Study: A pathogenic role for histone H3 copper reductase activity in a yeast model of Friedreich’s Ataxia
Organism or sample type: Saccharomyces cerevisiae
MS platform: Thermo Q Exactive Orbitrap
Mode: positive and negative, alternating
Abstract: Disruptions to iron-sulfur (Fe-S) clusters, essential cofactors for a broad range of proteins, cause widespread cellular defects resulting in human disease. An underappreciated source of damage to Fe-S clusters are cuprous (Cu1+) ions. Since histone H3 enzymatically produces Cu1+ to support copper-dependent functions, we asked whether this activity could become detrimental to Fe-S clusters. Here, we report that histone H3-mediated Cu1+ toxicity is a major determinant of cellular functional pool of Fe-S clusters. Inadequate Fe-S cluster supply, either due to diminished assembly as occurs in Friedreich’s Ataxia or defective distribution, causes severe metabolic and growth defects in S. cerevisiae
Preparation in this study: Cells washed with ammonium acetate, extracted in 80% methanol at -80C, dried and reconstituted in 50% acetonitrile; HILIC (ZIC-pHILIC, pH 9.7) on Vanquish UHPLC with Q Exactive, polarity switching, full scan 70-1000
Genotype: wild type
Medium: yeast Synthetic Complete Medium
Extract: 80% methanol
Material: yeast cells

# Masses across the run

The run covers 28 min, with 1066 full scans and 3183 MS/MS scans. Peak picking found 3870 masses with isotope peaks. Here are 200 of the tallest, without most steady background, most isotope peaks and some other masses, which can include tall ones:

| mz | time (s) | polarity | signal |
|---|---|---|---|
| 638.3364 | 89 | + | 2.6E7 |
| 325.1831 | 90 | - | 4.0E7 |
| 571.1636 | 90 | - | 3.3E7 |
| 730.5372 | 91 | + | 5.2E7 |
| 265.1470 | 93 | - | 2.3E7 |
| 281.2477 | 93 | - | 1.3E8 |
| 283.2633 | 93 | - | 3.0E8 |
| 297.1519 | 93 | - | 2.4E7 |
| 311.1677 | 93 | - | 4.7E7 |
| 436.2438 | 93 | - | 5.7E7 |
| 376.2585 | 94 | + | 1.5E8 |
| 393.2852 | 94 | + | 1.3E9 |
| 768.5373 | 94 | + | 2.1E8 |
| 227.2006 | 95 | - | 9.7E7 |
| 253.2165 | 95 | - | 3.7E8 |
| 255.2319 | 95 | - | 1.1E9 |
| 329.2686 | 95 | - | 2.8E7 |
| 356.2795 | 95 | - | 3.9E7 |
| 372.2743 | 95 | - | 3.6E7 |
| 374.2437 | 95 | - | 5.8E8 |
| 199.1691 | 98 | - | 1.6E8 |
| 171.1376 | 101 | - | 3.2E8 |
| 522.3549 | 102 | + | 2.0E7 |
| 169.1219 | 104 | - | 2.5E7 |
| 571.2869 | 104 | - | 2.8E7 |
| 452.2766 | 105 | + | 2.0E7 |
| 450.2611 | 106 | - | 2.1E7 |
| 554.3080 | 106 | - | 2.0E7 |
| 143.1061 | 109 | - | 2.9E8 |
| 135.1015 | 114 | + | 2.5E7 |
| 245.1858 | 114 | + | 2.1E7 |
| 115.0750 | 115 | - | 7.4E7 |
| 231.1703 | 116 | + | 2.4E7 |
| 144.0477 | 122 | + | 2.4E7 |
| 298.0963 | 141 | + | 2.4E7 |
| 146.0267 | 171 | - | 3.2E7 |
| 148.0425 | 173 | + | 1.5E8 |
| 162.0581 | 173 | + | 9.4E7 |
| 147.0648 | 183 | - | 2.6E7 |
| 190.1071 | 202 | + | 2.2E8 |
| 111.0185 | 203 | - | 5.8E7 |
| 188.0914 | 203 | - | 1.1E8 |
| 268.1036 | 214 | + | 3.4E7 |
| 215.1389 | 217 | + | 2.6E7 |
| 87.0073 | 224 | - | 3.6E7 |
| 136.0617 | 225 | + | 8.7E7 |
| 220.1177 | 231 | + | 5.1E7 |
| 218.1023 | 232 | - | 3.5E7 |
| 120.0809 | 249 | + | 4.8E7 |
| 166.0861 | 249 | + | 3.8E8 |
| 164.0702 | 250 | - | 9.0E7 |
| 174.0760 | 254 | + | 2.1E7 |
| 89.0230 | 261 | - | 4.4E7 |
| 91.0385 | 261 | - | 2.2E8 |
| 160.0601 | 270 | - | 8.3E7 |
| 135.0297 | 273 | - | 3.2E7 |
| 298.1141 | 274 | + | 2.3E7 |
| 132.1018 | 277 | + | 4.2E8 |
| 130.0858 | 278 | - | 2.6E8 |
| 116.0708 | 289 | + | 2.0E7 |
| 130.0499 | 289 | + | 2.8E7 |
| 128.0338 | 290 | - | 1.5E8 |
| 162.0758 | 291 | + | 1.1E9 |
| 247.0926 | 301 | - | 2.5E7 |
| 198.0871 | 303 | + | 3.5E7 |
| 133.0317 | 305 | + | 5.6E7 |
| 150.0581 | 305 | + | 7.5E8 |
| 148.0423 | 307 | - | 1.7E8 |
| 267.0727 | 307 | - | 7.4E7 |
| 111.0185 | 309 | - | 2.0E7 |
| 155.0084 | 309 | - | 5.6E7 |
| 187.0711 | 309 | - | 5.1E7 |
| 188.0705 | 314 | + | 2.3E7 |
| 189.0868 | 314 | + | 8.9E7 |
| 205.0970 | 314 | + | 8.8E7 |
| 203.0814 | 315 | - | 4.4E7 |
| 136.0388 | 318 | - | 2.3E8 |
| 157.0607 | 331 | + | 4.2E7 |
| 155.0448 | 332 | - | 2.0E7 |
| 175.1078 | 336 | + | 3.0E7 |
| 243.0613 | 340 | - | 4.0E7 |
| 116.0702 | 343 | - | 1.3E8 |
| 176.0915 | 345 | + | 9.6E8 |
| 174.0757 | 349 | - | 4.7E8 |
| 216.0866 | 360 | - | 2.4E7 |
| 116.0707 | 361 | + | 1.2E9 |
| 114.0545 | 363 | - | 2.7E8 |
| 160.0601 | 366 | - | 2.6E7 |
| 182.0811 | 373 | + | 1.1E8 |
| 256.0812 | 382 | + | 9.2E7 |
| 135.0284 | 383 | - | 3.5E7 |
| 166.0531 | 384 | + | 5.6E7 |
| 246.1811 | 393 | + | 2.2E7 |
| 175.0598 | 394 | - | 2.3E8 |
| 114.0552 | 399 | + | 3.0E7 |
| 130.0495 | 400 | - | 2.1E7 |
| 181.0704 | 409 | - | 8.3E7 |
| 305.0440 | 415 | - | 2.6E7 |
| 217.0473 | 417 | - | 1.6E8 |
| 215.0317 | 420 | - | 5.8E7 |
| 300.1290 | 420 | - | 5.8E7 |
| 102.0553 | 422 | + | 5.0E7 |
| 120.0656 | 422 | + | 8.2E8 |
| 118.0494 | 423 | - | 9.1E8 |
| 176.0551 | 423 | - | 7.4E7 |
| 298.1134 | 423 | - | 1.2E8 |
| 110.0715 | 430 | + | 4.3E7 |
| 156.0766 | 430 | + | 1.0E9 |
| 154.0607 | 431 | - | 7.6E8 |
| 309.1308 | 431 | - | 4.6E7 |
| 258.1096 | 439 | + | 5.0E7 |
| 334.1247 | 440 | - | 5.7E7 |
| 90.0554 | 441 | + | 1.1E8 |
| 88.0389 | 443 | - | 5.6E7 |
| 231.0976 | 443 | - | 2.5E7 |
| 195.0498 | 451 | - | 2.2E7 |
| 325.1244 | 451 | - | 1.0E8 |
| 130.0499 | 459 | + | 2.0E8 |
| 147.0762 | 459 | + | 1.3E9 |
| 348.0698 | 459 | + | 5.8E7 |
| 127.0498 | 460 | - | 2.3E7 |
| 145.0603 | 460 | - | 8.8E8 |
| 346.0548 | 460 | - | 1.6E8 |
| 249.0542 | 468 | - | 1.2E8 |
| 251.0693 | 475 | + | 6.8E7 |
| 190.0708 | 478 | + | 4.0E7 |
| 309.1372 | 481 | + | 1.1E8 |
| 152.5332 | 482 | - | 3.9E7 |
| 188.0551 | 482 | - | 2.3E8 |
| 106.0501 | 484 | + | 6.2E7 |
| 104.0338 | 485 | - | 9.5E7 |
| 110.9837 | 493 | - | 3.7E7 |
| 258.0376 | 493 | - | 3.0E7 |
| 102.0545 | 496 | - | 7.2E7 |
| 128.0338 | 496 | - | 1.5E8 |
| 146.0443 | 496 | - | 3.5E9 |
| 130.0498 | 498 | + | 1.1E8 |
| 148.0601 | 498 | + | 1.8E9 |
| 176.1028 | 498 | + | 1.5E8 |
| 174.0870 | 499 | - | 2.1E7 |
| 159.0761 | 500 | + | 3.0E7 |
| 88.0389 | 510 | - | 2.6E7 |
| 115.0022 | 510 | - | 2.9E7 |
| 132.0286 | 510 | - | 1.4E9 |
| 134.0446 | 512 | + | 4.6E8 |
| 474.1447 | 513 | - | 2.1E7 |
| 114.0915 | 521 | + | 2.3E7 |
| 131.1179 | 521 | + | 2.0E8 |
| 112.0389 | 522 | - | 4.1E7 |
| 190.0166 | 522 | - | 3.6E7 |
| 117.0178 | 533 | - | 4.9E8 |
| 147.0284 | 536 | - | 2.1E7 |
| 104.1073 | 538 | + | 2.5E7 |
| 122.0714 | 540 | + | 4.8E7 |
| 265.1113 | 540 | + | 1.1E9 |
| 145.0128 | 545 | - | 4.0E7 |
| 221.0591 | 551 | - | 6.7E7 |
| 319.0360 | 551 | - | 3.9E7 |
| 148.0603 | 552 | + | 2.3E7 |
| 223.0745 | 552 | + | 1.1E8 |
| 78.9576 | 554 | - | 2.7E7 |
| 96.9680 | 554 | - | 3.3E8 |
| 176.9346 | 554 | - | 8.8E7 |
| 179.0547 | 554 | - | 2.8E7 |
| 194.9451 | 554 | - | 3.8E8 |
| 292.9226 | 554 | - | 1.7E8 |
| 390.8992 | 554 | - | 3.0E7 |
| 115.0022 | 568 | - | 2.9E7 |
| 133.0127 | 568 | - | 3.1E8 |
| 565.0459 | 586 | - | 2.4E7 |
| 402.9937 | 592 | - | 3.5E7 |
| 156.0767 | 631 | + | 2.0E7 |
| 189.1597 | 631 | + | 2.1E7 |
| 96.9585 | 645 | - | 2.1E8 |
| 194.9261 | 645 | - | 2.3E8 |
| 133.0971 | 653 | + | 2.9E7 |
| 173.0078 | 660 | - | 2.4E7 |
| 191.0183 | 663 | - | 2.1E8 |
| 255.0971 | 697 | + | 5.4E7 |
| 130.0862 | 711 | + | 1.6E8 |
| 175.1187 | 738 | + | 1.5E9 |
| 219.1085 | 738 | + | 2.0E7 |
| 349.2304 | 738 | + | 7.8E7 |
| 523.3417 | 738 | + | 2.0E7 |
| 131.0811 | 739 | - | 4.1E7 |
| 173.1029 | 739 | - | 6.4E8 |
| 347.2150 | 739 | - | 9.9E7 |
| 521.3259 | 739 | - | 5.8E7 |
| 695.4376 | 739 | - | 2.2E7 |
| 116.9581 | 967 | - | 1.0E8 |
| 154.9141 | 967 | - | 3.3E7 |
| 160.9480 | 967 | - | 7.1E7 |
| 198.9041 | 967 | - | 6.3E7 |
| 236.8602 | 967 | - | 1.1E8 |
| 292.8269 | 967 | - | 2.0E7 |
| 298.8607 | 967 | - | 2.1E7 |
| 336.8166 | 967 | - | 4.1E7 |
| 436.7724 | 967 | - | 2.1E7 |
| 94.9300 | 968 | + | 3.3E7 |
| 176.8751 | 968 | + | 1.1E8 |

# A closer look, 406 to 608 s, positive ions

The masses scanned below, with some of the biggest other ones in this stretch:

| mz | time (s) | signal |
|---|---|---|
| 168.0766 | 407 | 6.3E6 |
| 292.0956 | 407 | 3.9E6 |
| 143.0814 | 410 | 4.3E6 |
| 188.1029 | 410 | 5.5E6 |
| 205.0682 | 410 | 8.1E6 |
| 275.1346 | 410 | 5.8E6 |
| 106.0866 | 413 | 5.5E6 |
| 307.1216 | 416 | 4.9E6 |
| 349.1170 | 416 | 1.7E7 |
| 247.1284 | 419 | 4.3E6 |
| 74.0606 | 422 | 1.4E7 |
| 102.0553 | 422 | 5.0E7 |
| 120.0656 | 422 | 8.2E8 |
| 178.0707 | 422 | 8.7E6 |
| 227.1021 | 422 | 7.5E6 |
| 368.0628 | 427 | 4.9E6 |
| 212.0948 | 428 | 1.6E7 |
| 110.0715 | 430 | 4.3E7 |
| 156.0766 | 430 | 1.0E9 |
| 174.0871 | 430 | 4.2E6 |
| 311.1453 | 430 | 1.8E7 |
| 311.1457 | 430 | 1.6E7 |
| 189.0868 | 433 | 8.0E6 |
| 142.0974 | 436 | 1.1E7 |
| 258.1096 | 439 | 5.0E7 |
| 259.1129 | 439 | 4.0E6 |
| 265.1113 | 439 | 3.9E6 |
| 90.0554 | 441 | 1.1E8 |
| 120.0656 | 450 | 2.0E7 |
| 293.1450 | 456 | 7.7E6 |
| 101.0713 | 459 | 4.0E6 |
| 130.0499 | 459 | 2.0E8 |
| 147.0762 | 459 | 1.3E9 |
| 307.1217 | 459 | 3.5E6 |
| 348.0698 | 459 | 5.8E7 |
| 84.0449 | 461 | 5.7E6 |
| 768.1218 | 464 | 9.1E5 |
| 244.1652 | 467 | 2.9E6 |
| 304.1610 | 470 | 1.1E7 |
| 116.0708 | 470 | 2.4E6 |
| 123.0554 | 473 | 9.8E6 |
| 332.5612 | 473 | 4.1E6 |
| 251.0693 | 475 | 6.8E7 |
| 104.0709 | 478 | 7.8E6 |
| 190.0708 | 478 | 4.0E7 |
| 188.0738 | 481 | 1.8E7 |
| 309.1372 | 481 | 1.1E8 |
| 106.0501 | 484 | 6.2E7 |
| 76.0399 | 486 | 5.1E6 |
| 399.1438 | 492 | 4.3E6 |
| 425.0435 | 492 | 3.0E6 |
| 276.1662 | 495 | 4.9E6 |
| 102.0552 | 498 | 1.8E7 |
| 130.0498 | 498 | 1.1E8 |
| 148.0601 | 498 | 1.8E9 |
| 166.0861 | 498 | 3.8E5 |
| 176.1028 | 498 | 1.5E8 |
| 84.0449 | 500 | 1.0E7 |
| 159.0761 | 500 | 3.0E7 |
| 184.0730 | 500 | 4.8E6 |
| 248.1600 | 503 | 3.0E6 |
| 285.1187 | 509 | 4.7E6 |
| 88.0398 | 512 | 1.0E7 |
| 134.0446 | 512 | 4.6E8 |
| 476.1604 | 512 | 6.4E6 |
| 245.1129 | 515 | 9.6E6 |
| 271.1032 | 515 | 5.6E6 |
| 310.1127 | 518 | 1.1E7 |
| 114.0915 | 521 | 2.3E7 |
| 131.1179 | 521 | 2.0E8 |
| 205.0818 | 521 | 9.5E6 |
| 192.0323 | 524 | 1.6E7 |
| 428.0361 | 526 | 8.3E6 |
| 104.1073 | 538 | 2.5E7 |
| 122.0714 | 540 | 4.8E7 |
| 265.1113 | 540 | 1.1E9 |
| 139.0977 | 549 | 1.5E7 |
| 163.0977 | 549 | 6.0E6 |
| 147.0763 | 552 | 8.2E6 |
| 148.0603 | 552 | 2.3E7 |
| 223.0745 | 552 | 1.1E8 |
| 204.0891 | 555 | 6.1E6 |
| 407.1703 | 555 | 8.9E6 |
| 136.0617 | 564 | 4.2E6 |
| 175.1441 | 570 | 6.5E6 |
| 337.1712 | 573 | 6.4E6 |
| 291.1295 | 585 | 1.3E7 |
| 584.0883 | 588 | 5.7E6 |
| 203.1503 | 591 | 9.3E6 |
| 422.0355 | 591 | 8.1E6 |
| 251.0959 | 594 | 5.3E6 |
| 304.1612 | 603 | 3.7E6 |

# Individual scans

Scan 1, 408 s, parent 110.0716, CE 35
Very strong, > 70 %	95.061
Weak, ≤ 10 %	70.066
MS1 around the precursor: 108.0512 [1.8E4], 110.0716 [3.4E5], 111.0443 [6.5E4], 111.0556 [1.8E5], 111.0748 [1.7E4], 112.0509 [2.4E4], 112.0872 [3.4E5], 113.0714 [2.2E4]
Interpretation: The ion is C5H8N3+. Possibly formed in the source.

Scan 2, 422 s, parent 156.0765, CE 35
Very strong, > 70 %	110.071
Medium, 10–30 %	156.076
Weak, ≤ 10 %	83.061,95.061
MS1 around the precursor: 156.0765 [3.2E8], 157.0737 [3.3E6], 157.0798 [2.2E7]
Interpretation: Likely histidine, NC(Cc1c[nH]cn1)C(=O)O or a close isomer (C6H9N3O2, [M+H]+). (p = 0.78). Likely class: Carboxylic acids and derivatives.
Ranked candidates for C6H9N3O2 [M+H]+:
histidine, NC(Cc1c[nH]cn1)C(=O)O: 0.45
other: 0.55
Peak formulas, by exact mass:
95.061 C5H7N2+ (loss of CH3NO2)
110.071 C5H8N3+ (loss of CH2O2)
156.076 C6H10N3O2+ precursor

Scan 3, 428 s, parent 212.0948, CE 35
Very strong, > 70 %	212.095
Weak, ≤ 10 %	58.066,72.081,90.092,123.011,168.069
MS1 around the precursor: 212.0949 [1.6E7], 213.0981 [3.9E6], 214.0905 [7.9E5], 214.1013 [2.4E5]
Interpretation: Low-mass fragments fit 90.092 C4H12NO+, 72.081 C4H10N+, 58.066 C3H8N+.

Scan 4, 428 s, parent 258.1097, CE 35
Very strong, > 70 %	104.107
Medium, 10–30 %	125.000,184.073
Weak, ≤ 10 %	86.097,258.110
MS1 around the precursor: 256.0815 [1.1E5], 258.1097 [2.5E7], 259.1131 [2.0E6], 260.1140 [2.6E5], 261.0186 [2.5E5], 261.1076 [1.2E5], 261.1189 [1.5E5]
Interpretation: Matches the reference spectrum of Glycero-3-phosphocholine. Formula C8H20NO6P, ion [M+H]+, structure C[N+](C)(C)CCOP(=O)([O-])OCC(O)CO. Belongs to Glycerophospholipids.
Peak formulas, by exact mass:
86.097 C5H12N+
104.107 C5H14NO+
125.000 C2H6O4P+
184.073 C5H15NO4P+ (loss of C3H6O2)
258.110 C8H21NO6P+ precursor

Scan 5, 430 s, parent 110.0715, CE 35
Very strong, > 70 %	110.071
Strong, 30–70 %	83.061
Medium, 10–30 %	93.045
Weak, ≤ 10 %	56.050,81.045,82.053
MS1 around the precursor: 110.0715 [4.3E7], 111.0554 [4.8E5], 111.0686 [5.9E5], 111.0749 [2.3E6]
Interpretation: Comes out with scan 2, which has this ion among its fragments, so it may be a piece broken off in the ion source. From this scan alone: The ion is C5H8N3+. (p = 1.00).
Peak formulas, by exact mass:
56.050 C3H6N+ (loss of C2H2N2)
81.045 C4H5N2+ (loss of CH3N)
83.061 C4H7N2+ (loss of HCN)
93.045 C5H5N2+ (loss of NH3)
110.071 C5H8N3+ precursor

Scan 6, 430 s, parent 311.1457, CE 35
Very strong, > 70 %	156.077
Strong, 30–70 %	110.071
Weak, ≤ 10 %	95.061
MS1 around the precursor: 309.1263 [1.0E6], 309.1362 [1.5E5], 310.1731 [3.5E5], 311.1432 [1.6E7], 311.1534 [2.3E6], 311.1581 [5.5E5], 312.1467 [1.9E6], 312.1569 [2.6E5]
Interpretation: Likely histidine, NC(Cc1c[nH]cn1)C(=O)O (C6H9N3O2, [2M+H]+). (p = 0.85). Likely class: Carboxylic acids and derivatives. This ion alone may not settle the call.
Peak formulas, by exact mass:
110.071 C5H8N3+ histidine immonium
156.077 C6H10N3O2+

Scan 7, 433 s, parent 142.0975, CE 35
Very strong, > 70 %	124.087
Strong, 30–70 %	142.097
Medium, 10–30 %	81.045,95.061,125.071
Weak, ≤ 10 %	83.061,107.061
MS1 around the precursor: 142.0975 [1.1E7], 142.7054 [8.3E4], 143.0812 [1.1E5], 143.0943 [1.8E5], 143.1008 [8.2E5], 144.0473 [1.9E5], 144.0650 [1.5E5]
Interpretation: [M+H]+ of Histidinol (C6H11N3O); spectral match. NC(CO)Cc1cnc[nH]1. (Organic nitrogen compounds > Organonitrogen compounds).
Peak formulas, by exact mass:
81.045 C4H5N2+ (loss of C2H7NO)
83.061 C4H7N2+ (loss of C2H5NO)
95.061 C5H7N2+ (loss of CH5NO)
107.061 C6H7N2+ (loss of H2O + NH3)
124.087 C6H10N3+ (loss of H2O)
125.071 C6H9N2O+ (loss of NH3)
142.097 C6H12N3O+ precursor

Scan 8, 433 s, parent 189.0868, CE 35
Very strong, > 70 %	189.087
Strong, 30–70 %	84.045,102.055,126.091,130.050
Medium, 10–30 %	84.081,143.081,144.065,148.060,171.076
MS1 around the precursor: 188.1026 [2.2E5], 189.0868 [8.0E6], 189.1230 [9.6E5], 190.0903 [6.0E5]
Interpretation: C7H13N2O4+; most likely C7H12N2O4 as [M+H]+. No structure assigned. (p = 0.95). Likely class: Carboxylic acids and derivatives.
Ranked candidates for C7H12N2O4 [M+H]+:
2-(1-aminoethylideneamino)pentanedioic acid, CC(N)=NC(CCC(=O)O)C(=O)O: 0.44
2-(ethyldiazenyl)pentanedioic acid, CCN=NC(CCC(=O)O)C(=O)O: 0.06
2-(methyliminomethylamino)pentanedioic acid, CN=CNC(CCC(=O)O)C(=O)O: 0.05
other: 0.45
Peak formulas, by exact mass:
84.045 C4H6NO+
84.081 C5H10N+
102.055 C4H8NO2+ (loss of C3H5NO2)
130.050 C5H8NO3+ (loss of C2H5NO)
143.081 C6H11N2O2+ (loss of CH2O2)
144.065 C6H10NO3+ (loss of CH3NO)
148.060 C5H10NO4+ (loss of C2H3N)
171.076 C7H11N2O3+ (loss of H2O)
189.087 C7H13N2O4+ precursor

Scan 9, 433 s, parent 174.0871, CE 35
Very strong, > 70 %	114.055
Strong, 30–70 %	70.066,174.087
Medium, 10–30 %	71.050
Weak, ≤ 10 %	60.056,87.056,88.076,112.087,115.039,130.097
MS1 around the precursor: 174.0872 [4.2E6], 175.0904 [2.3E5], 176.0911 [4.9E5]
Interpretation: Likely 2-oxoarginine, N=C(N)NCCCC(=O)C(=O)O (C6H11N3O3, [M+H]+). (p = 0.70). Likely class: Carboxylic acids and derivatives.
Ranked candidates for C6H11N3O3 [M+H]+:
2-oxoarginine, N=C(N)NCCCC(=O)C(=O)O: 0.70
other: 0.30
Peak formulas, by exact mass:
70.066 C4H8N+
71.050 C4H7O+
112.087 C5H10N3+ (loss of CH2O3)
114.055 C5H8NO2+ (loss of CH4N2O)
115.039 C5H7O3+ (loss of CH5N3)
130.097 C5H12N3O+ (loss of CO2)
174.087 C6H12N3O3+ precursor

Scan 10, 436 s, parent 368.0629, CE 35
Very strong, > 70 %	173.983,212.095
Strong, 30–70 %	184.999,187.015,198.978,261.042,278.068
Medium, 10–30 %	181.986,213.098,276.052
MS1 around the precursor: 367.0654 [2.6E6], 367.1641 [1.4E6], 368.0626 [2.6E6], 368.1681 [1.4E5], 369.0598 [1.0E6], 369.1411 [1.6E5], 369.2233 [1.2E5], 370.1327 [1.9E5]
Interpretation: Formula candidates: C15H15ClN3O6+ 0.31.

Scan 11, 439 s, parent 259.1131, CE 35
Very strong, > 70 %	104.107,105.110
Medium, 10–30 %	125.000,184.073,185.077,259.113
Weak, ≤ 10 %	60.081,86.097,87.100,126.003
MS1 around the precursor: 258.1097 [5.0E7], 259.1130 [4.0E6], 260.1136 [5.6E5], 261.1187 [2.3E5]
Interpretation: The ion is C8H21NO6P+. The selected precursor is its M+1 isotope peak.

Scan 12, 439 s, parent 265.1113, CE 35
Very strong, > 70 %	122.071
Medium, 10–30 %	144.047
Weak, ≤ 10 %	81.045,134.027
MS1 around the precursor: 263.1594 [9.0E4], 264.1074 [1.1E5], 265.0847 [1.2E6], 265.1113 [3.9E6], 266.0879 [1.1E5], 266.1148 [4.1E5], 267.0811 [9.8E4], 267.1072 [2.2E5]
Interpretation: The ion is C12H17N4OS+. (p = 1.00). Likely class: Diazines.
Peak formulas, by exact mass:
122.071 C6H8N3+
144.047 C6H10NOS+

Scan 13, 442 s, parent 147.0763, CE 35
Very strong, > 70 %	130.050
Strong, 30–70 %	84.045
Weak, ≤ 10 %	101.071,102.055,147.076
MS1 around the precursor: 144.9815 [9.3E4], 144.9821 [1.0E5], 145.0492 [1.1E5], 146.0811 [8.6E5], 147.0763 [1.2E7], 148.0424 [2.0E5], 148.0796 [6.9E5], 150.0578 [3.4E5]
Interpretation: [M+H]+, C5H10N2O3, N=C(O)CCC(N)C(=O)O, Glutamine [level 2]. (Organic acids and derivatives > Carboxylic acids and derivatives).
Peak formulas, by exact mass:
84.045 C4H6NO+ (loss of CH5NO2)
101.071 C4H9N2O+ (loss of CH2O2)
102.055 C4H8NO2+ (loss of CH3NO)
130.050 C5H8NO3+ (loss of NH3)
147.076 C5H11N2O3+ precursor

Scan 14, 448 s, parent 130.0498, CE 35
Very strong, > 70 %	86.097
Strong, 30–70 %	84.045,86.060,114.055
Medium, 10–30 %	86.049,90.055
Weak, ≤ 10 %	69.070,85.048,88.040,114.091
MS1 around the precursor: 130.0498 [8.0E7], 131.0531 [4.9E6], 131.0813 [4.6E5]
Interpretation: Elutes with scan 13, and the two masses fit one molecule, C5H10N2O3, as [M+H]+ there and [M+H-NH3]+ here. That would make the ion C5H8NO3+.

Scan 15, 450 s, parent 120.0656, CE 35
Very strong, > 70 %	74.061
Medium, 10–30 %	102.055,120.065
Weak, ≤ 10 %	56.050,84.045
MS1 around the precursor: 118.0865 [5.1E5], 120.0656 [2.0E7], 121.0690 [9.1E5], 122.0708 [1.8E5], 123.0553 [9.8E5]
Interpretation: C4H10NO3+; most likely C4H9NO3 as [M+H]+. No structure assigned. (p = 1.00). Likely class: Carboxylic acids and derivatives.
Peak formulas, by exact mass:
56.050 C3H6N+ (loss of CH2O2 + H2O)
74.061 C3H8NO+ (loss of CH2O2)
102.055 C4H8NO2+ (loss of H2O)
120.065 C4H10NO3+ precursor

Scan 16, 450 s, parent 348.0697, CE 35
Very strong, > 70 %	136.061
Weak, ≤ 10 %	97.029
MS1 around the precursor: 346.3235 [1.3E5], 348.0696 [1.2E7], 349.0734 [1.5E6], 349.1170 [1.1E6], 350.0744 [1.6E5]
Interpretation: [M+H]+ of C10H14N5O7P; best candidate, uncertain: adenosine 5'-monophosphate, Nc1ncnc2c1ncn2C1OC(COP(=O)(O)O)C(O)C1O. (p = 0.59). Likely class: Purine nucleotides.
Ranked candidates for C10H14N5O7P [M+H]+:
adenosine 5'-monophosphate, Nc1ncnc2c1ncn2C1OC(COP(=O)(O)O)C(O)C1O: 0.59
2'-Adenylic acid, Nc1ncnc2c1ncn2C1OC(CO)C(O)C1OP(=O)(O)O: 0.04
other: 0.37
Peak formulas, by exact mass:
97.029 C5H5O2+

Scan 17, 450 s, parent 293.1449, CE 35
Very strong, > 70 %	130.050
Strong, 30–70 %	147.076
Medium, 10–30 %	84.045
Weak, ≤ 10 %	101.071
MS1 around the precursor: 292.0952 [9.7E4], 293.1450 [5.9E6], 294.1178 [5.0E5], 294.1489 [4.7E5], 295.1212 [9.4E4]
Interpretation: Elutes with scan 13, and the two masses fit one molecule, C5H10N2O3, as [M+H]+ there and [2M+H]+ here. That would make the ion C10H21N4O6+.
Peak formulas, by exact mass:
84.045 C4H6NO+
101.071 C4H9N2O+
130.050 C5H8NO3+
147.076 C5H11N2O3+

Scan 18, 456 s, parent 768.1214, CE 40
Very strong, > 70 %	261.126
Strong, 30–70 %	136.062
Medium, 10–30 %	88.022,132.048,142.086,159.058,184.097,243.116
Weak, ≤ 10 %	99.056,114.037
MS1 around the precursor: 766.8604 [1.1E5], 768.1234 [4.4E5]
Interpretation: [M+H]+ of Coenzyme a (C21H36N7O16P3S); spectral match. CC(C)(COP(=O)(O)OP(=O)(O)OCC1OC(n2cnc3c(N)ncnc32)C(O)C1OP(=O)(O)O)C(O)C(=O)NCCC(=O)NCCS. (Nucleosides, nucleotides, and analogues / Purine nucleotides).
Peak formulas, by exact mass:
88.022 C3H6NS+
99.056 C4H7N2O+
114.037 C5H8NS+
132.048 C5H10NOS+
159.058 C6H11N2OS+

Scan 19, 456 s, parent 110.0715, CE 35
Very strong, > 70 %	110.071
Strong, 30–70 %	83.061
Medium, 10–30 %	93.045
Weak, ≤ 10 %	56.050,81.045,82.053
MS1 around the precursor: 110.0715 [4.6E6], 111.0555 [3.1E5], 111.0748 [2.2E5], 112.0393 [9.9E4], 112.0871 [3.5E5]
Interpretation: This mass peaks at the same time as that of scan 2, which has this ion among its fragments, so it may be a piece broken off in the ion source. Without that clue: C5H8N3+; most likely C5H7N3 as [M+H]+. No structure assigned. (p = 0.91).
Ranked candidates for C5H7N3 [M+H]+:
2-(1H-imidazol-5-yl)ethenamine, NC=Cc1cnc[nH]1: 0.06
3,4-diaminopyridine, N=c1cc[nH]cc1N: 0.04
other: 0.90
Peak formulas, by exact mass:
81.045 C4H5N2+ (loss of CH3N)
83.061 C4H7N2+ (loss of HCN)
93.045 C5H5N2+ (loss of NH3)
110.071 C5H8N3+ precursor

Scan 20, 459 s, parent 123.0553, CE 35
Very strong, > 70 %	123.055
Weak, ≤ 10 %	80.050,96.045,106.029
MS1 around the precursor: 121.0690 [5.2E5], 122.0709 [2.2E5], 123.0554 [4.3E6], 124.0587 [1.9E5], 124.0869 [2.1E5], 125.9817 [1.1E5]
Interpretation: Likely Nicotinamide, NC(=O)c1cccnc1 or a close isomer (C6H6N2O, [M+H]+). (p = 0.71). Likely class: Pyridines and derivatives.
Ranked candidates for C6H6N2O [M+H]+:
Nicotinamide, NC(=O)c1cccnc1: 0.44
other: 0.56
Peak formulas, by exact mass:
80.050 C5H6N+ (loss of HNCO)
96.045 C5H6NO+ (loss of HCN)
106.029 C6H4NO+ (loss of NH3)
123.055 C6H7N2O+ precursor

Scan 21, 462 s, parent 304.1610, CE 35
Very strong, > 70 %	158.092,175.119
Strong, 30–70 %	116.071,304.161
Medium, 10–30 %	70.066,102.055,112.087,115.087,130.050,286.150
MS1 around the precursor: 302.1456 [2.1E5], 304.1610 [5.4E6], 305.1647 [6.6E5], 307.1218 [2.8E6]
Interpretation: C11H22N5O5+; most likely C11H21N5O5 as [M+H]+. No structure assigned. (p = 0.96). Likely class: Carboxylic acids and derivatives.
Peak formulas, by exact mass:
70.066 C4H8N+
102.055 C4H8NO2+
112.087 C5H10N3+
115.087 C5H11N2O+
116.071 C5H10NO2+
130.050 C5H8NO3+
158.092 C6H12N3O2+
175.119 C6H15N4O2+
286.150 C11H20N5O4+ (loss of H2O)
304.161 C11H22N5O5+ precursor

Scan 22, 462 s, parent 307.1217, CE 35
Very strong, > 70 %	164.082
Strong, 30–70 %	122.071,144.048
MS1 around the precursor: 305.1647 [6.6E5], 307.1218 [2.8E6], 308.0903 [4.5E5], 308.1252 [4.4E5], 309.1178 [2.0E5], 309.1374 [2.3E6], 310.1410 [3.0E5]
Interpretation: C14H19N4O2S+; most likely C14H19N4O2S as [M]+. No structure assigned. (p = 0.99). Likely class: Diazines.
Ranked candidates for C14H19N4O2S [M]+:
CC(=O)Nc1nc(C)ncc1C[n+]1csc(CCO)c1C (in silico): 0.20
CC(=O)OCCc1sc[n+](Cc2cnc(C)nc2N)c1C: 0.09
CC(=O)Nc1ccc(C[n+]2csc(CCO)c2C)c(N)n1: 0.03
other: 0.68
Peak formulas, by exact mass:
122.071 C6H8N3+
144.048 C6H10NOS+
164.082 C8H10N3O+

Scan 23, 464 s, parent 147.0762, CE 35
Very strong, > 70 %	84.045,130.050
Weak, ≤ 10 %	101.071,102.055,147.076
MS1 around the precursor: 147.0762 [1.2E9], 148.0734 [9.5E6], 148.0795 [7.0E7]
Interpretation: [M+H]+ of C5H10N2O3; best candidate, uncertain: Glutamine, NC(=O)CCC(N)C(=O)O. (p = 0.61). Likely class: Carboxylic acids and derivatives.
Ranked candidates for C5H10N2O3 [M+H]+:
Glutamine, NC(=O)CCC(N)C(=O)O: 0.61
other: 0.39
Peak formulas, by exact mass:
84.045 C4H6NO+ (loss of CH5NO2)
101.071 C4H9N2O+ (loss of CH2O2)
130.050 C5H8NO3+ (loss of NH3)
147.076 C5H11N2O3+ precursor

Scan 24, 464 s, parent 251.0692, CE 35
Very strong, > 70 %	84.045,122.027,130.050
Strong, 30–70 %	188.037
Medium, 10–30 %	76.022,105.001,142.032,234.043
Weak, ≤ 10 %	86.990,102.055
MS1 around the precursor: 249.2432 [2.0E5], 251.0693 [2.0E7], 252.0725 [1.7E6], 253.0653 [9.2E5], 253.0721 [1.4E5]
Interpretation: C8H15N2O5S+; most likely C8H14N2O5S as [M+H]+. No structure assigned. (p = 1.00). Likely class: Carboxylic acids and derivatives.
Peak formulas, by exact mass:
76.022 C2H6NS+
84.045 C4H6NO+
102.055 C4H8NO2+
105.001 C3H5O2S+
122.027 C3H8NO2S+
130.050 C5H8NO3+
142.032 C6H8NOS+
188.037 C7H10NO3S+ (loss of CH5NO2)
234.043 C8H12NO5S+ (loss of NH3)

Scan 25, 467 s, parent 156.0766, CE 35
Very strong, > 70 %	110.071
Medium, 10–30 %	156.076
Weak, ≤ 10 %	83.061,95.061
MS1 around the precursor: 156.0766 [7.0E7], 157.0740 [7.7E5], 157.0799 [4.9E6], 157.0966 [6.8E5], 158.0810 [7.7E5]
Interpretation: Likely histidine, NC(Cc1c[nH]cn1)C(=O)O or a close isomer (C6H9N3O2, [M+H]+). (p = 0.78). Likely class: Carboxylic acids and derivatives.
Ranked candidates for C6H9N3O2 [M+H]+:
histidine, NC(Cc1c[nH]cn1)C(=O)O: 0.45
other: 0.55
Peak formulas, by exact mass:
95.061 C5H7N2+ (loss of CH3NO2)
110.071 C5H8N3+ (loss of CH2O2)
156.076 C6H10N3O2+ precursor

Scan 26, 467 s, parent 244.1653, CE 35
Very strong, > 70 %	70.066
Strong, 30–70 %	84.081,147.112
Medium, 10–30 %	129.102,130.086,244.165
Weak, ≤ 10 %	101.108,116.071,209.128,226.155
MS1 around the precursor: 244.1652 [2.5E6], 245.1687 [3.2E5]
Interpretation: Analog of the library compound (CCCC=CC(=O)NC(CCCCN)C(=O)O); mass difference +0.9952, +N -CH. Ion C11H22N3O3+, neutral C11H21N3O3. The link is tentative.
Peak formulas, by exact mass:
70.066 C4H8N+
84.081 C5H10N+
101.108 C5H13N2+
129.102 C6H13N2O+
130.086 C6H12NO2+
147.112 C6H15N2O2+ (loss of C5H7NO)
226.155 C11H20N3O2+ (loss of H2O)
244.165 C11H22N3O3+ precursor

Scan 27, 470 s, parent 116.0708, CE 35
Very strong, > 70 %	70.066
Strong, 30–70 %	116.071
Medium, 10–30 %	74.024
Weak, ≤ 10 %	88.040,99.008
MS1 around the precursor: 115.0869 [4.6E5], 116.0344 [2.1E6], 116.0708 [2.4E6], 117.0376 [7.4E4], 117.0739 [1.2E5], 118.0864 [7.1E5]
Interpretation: [M+H]+ of C5H9NO2; best candidate, uncertain: Proline, O=C(O)C1CCCN1. (p = 0.60). Likely class: Carboxylic acids and derivatives.
Ranked candidates for C5H9NO2 [M+H]+:
Proline, O=C(O)C1CCCN1: 0.60
other: 0.40
Peak formulas, by exact mass:
70.066 C4H8N+ (loss of CH2O2)
74.024 C2H4NO2+ (loss of C3H6)
88.040 C3H6NO2+ (loss of C2H4)
116.071 C5H10NO2+ precursor

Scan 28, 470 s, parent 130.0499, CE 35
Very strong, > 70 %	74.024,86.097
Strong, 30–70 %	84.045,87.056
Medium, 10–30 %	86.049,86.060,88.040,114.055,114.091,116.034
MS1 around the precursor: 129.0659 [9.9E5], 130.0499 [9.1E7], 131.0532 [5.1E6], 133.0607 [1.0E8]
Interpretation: This mass peaks at the same time as that of scan 13, and together they fit one molecule, C5H10N2O3, as [M+H]+ there and [M+H-NH3]+ here. So this ion is probably C5H8NO3+.
Peak formulas, by exact mass:
74.024 C2H4NO2+ (loss of C3H4O)
84.045 C4H6NO+ (loss of CH2O2)
86.060 C4H8NO+ (loss of CO2)
88.040 C3H6NO2+ (loss of C2H2O)
116.034 C4H6NO3+ (loss of CH2)

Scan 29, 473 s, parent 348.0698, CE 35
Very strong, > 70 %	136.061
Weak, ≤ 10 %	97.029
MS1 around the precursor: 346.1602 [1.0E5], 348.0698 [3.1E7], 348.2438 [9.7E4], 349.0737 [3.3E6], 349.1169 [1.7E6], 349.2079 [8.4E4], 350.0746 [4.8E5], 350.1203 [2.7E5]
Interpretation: The ion is C10H15N5O7P+. (p = 0.98). Likely class: Purine nucleotides.
Peak formulas, by exact mass:
97.029 C5H5O2+

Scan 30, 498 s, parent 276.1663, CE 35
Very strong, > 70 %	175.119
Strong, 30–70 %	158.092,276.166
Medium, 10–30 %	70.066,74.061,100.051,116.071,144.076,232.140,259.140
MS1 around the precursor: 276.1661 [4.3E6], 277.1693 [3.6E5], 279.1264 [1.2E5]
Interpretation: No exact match. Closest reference: Valylarginine, CC(C)C(N)C(=O)NC(CCCN=C(N)N)C(=O)O ([M+H]+ 274.1874), shifted by +1.9793 (+O -CH2). So [M+H]+ of C10H21N5O4. Treat the relationship as a lead only.
Peak formulas, by exact mass:
70.066 C4H8N+
74.061 C3H8NO+
116.071 C5H10NO2+
144.076 C5H10N3O2+
158.092 C6H12N3O2+
175.119 C6H15N4O2+
259.140 C10H19N4O4+ (loss of NH3)
276.166 C10H22N5O4+ precursor

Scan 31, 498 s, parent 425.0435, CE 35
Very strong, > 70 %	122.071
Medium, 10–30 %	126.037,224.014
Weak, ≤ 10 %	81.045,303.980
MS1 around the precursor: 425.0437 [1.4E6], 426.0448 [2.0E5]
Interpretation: The ion is C12H19N4O7P2S+. (p = 1.00). Likely class: Diazines.
Peak formulas, by exact mass:
122.071 C6H8N3+
126.037 C6H8NS+

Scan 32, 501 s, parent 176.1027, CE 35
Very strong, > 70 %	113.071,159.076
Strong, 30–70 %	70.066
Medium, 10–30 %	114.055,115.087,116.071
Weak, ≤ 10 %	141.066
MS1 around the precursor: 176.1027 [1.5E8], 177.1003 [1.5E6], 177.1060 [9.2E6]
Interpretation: Level 2: Citrulline | C6H13N3O3 | [M+H]+ | N=C(O)NCCCC(N)C(=O)O. (Organic acids and derivatives > Carboxylic acids and derivatives).
Peak formulas, by exact mass:
70.066 C4H8N+
113.071 C5H9N2O+ (loss of CH5NO2)
114.055 C5H8NO2+ (loss of CH6N2O)
115.087 C5H11N2O+ (loss of CH3NO2)
116.071 C5H10NO2+ (loss of CH4N2O)
141.066 C6H9N2O2+ (loss of H2O + NH3)
159.076 C6H11N2O3+ (loss of NH3)

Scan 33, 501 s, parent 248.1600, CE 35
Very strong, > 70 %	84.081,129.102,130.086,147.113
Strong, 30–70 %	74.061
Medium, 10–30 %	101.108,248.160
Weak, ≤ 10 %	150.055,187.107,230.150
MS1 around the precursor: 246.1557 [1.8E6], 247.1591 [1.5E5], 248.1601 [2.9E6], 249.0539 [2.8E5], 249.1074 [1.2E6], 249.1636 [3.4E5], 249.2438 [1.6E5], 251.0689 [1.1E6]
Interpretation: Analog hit: Alpha-Aspartyl-lysine | NCCCCC(NC(=O)C(N)CC(=O)O)C(=O)O | [M+H]+ | delta -13.9793 | +H2 -O. Formula C10H21N3O4, [M+H]+. Probably a carbonyl reduced to CH2; the site is not known. Treat the relationship as a lead only.
Peak formulas, by exact mass:
74.061 C3H8NO+
84.081 C5H10N+
101.108 C5H13N2+
129.102 C6H13N2O+
130.086 C6H12NO2+
147.113 C6H15N2O2+
230.150 C10H20N3O3+ (loss of H2O)
248.160 C10H22N3O4+ precursor

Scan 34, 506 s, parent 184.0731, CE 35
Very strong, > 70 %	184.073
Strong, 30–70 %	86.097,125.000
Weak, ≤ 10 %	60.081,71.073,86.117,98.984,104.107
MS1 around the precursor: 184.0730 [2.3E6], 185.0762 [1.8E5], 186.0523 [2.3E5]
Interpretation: The ion is C5H15NO4P+. (p = 1.00).
Peak formulas, by exact mass:
60.081 C3H10N+
86.097 C5H12N+ (loss of H3PO4)
125.000 C2H6O4P+ (loss of C3H9N)
184.073 C5H15NO4P+ precursor

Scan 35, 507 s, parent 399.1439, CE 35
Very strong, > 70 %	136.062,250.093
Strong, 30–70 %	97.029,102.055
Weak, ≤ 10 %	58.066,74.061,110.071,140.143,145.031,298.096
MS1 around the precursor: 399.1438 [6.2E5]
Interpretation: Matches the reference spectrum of S-adenosyl-L-methionine. Formula C15H22N6O5S, ion [M+H]+, structure C[S+](CCC(N)C(=O)[O-])CC1OC(n2cnc3c(N)ncnc32)C(O)C1O. Class: Nucleosides, nucleotides, and analogues / 5-deoxyribonucleosides.
Peak formulas, by exact mass:
74.061 C3H8NO+
97.029 C5H5O2+
102.055 C4H8NO2+
145.031 C6H9O2S+
250.093 C10H12N5O3+
298.096 C11H16N5O3S+

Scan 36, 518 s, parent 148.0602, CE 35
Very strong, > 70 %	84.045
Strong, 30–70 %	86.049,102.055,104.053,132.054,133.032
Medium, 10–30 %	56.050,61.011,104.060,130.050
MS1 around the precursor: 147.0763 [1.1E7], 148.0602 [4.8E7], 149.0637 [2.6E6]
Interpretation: Likely glutamic acid, NC(CCC(=O)O)C(=O)O (C5H9NO4, [M+H]+). Some main peaks are unassigned, so the spectrum may be mixed.

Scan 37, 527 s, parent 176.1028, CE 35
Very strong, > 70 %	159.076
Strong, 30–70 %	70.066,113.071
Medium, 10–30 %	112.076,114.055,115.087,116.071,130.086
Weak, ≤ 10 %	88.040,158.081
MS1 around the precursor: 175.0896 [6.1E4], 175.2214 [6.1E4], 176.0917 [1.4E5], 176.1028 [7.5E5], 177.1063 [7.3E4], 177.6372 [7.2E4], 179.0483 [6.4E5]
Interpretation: C6H13N3O3, seen as [M+H]+. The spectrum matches Citrulline, N=C(O)NCCCC(N)C(=O)O (MSI level 2). Class: Organic acids and derivatives / Carboxylic acids and derivatives.
Peak formulas, by exact mass:
70.066 C4H8N+
113.071 C5H9N2O+ (loss of CH5NO2)
114.055 C5H8NO2+ (loss of CH6N2O)
115.087 C5H11N2O+ (loss of CH3NO2)
116.071 C5H10NO2+ (loss of CH4N2O)
159.076 C6H11N2O3+ (loss of NH3)

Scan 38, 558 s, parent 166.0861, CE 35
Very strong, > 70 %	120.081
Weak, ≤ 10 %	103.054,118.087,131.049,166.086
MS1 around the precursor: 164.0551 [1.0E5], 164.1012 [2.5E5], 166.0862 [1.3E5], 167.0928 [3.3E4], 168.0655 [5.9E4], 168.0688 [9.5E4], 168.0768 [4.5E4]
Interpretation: Likely Phenylalanine, NC(Cc1ccccc1)C(=O)O or a close isomer (C9H11NO2, [M+H]+). (p = 0.73). Likely class: Carboxylic acids and derivatives.
Ranked candidates for C9H11NO2 [M+H]+:
Phenylalanine, NC(Cc1ccccc1)C(=O)O: 0.46
other: 0.54
Peak formulas, by exact mass:
120.081 C8H10N+ (loss of CH2O2)
166.086 C9H12NO2+ precursor

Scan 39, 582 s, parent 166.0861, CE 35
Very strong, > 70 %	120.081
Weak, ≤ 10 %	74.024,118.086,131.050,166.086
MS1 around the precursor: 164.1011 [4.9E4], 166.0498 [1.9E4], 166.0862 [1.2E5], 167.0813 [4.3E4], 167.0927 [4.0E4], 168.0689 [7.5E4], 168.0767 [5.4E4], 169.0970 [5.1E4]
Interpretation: C9H12NO2+; most likely C9H11NO2 as [M+H]+. No structure assigned. (p = 0.97).
Ranked candidates for C9H11NO2 [M+H]+:
Phenylalanine, NC(Cc1ccccc1)C(=O)O: 0.37
other: 0.63
Peak formulas, by exact mass:
120.081 C8H10N+ (loss of CH2O2)
166.086 C9H12NO2+ precursor

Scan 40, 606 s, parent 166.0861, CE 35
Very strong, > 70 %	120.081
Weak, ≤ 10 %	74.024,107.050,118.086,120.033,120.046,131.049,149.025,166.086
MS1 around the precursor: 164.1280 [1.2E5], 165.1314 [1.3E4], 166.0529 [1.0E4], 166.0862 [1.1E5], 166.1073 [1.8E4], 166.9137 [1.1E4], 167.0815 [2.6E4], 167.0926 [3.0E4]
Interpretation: Likely Phenylalanine, NC(Cc1ccccc1)C(=O)O or a close isomer (C9H11NO2, [M+H]+). (p = 0.72). Likely class: Carboxylic acids and derivatives.
Ranked candidates for C9H11NO2 [M+H]+:
Phenylalanine, NC(Cc1ccccc1)C(=O)O: 0.46
other: 0.54
Peak formulas, by exact mass:
120.081 C8H10N+ (loss of CH2O2)
166.086 C9H12NO2+ precursor

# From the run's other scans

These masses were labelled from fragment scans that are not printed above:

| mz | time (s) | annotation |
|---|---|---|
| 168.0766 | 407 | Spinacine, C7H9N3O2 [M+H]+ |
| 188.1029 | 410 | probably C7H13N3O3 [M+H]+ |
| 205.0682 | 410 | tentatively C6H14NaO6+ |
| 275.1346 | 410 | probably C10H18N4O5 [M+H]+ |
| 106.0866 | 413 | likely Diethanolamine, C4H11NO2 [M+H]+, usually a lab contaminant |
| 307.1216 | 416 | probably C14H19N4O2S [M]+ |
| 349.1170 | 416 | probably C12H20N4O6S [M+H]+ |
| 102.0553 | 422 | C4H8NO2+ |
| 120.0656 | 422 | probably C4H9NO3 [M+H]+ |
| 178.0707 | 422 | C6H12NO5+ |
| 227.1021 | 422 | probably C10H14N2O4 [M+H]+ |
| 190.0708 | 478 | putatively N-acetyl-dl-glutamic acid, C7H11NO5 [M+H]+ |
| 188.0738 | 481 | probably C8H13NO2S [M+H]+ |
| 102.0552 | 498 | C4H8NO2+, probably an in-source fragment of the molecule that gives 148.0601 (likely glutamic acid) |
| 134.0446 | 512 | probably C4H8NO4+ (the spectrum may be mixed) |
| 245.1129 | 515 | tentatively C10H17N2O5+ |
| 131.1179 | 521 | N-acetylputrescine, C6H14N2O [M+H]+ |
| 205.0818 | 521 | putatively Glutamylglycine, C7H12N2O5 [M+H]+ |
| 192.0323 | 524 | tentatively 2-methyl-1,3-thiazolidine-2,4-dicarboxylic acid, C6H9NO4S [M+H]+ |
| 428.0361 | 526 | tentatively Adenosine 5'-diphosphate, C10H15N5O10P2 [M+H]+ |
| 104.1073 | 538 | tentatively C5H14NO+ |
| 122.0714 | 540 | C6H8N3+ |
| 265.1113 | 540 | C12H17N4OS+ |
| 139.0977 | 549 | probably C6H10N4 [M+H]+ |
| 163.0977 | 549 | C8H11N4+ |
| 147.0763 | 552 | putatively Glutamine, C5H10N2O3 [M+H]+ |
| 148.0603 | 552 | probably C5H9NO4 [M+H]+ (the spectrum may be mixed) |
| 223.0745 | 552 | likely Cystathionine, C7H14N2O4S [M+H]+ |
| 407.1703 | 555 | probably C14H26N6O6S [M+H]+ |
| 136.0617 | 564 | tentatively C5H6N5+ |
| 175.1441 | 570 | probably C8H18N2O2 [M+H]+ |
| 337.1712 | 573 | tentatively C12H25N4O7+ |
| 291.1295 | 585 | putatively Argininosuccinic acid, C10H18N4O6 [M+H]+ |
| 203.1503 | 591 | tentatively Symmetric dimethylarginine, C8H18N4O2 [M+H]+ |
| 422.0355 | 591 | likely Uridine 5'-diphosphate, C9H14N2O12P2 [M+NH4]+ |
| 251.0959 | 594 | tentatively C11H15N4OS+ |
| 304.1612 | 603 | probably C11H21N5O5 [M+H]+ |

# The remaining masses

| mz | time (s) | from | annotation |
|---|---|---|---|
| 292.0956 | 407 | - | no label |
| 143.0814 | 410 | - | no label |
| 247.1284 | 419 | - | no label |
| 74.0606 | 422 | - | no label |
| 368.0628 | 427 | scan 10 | no label |
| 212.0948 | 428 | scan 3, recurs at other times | no label (perhaps background, or a peak's tail) |
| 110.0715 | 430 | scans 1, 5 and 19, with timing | C5H8N3+, probably an in-source fragment of the molecule that gives 156.0766 (likely histidine or an isomer) |
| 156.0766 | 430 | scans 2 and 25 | likely histidine or an isomer, C6H9N3O2 [M+H]+ |
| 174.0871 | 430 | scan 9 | likely 2-oxoarginine, C6H11N3O3 [M+H]+ |
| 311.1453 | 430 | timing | probably [2M+H]+ of the molecule that gives 156.0766 (likely histidine or an isomer) |
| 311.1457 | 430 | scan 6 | likely histidine, C6H9N3O2 [2M+H]+ |
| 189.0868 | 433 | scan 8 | probably C7H12N2O4 [M+H]+ |
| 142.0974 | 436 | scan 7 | putatively Histidinol, C6H11N3O [M+H]+ |
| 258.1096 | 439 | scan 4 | putatively Glycero-3-phosphocholine, C8H20NO6P [M+H]+ |
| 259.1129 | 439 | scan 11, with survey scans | probably an isotope peak of 258.1096 |
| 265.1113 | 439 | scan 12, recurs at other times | C12H17N4OS+ (perhaps background, or a peak's tail) |
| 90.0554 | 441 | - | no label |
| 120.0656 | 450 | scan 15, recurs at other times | probably C4H9NO3 [M+H]+ (perhaps background, or a peak's tail) |
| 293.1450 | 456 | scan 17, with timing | probably [2M+H]+ of the molecule that gives 147.0762 (putatively Glutamine) |
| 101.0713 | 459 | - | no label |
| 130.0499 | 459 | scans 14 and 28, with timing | probably [M+H-NH3]+ of the molecule that gives 147.0762 (putatively Glutamine) |
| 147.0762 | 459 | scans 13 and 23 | putatively Glutamine, C5H10N2O3 [M+H]+ |
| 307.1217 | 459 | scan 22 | probably C14H19N4O2S [M]+ |
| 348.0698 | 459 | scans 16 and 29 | tentatively adenosine 5'-monophosphate, C10H14N5O7P [M+H]+ |
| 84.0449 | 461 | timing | probably an in-source fragment of the molecule that gives 147.0762 (putatively Glutamine) |
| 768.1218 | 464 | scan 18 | putatively Coenzyme a, C21H36N7O16P3S [M+H]+ |
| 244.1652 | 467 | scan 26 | C11H22N3O3+ |
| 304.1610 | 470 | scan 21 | probably C11H21N5O5 [M+H]+ |
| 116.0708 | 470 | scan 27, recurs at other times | tentatively Proline, C5H9NO2 [M+H]+ (perhaps background, or a peak's tail) |
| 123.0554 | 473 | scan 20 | likely Nicotinamide or an isomer, C6H6N2O [M+H]+ |
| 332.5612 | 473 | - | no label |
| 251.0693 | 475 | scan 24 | probably C8H14N2O5S [M+H]+ |
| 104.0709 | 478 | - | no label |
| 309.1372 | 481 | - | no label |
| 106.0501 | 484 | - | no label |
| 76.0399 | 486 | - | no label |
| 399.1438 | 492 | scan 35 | putatively S-adenosyl-L-methionine, C15H22N6O5S [M+H]+ |
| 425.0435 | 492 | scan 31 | C12H19N4O7P2S+ |
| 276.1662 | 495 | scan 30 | probably C10H21N5O4 [M+H]+ |
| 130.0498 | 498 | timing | probably [M+H-H2O]+ of the molecule that gives 148.0601 (likely glutamic acid) |
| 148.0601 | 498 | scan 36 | likely glutamic acid, C5H9NO4 [M+H]+ (the spectrum may be mixed) |
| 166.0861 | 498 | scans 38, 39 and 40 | likely Phenylalanine or an isomer, C9H11NO2 [M+H]+ |
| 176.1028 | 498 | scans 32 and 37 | putatively Citrulline, C6H13N3O3 [M+H]+ |
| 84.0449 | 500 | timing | probably an in-source fragment of the molecule that gives 148.0601 (likely glutamic acid) |
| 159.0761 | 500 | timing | probably [M+H-NH3]+ of the molecule that gives 176.1028 (putatively Citrulline) |
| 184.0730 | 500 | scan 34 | C5H15NO4P+ |
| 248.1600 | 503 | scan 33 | probably C10H21N3O4 [M+H]+ |
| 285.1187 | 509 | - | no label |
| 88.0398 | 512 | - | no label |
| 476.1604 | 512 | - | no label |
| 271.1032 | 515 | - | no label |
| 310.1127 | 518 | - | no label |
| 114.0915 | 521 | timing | probably [M+H-NH3]+ of the molecule that gives 131.1179 (N-acetylputrescine) |
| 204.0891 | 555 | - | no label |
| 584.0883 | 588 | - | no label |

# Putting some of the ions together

- At 430 s, 3 masses probably come from one molecule, likely histidine or an isomer (C6H9N3O2): 156.0766 [M+H]+, 311.1453 [2M+H]+ and 110.0715 fragment.
- At 459 s, 4 masses probably come from one molecule, putatively Glutamine (C5H10N2O3): 147.0762 [M+H]+, 293.1450 [2M+H]+, 130.0499 [M+H-NH3]+ and 84.0449 fragment.
- At 498 s, 4 masses probably come from one molecule, likely glutamic acid (C5H9NO4): 148.0601 [M+H]+, 130.0498 [M+H-H2O]+, 84.0449 fragment and 102.0552 fragment.
- At 498 s, 2 masses probably come from one molecule, putatively Citrulline (C6H13N3O3): 176.1028 [M+H]+ and 159.0761 [M+H-NH3]+.
- At 521 s, 2 masses probably come from one molecule, N-acetylputrescine (C6H14N2O): 131.1179 [M+H]+ and 114.0915 [M+H-NH3]+.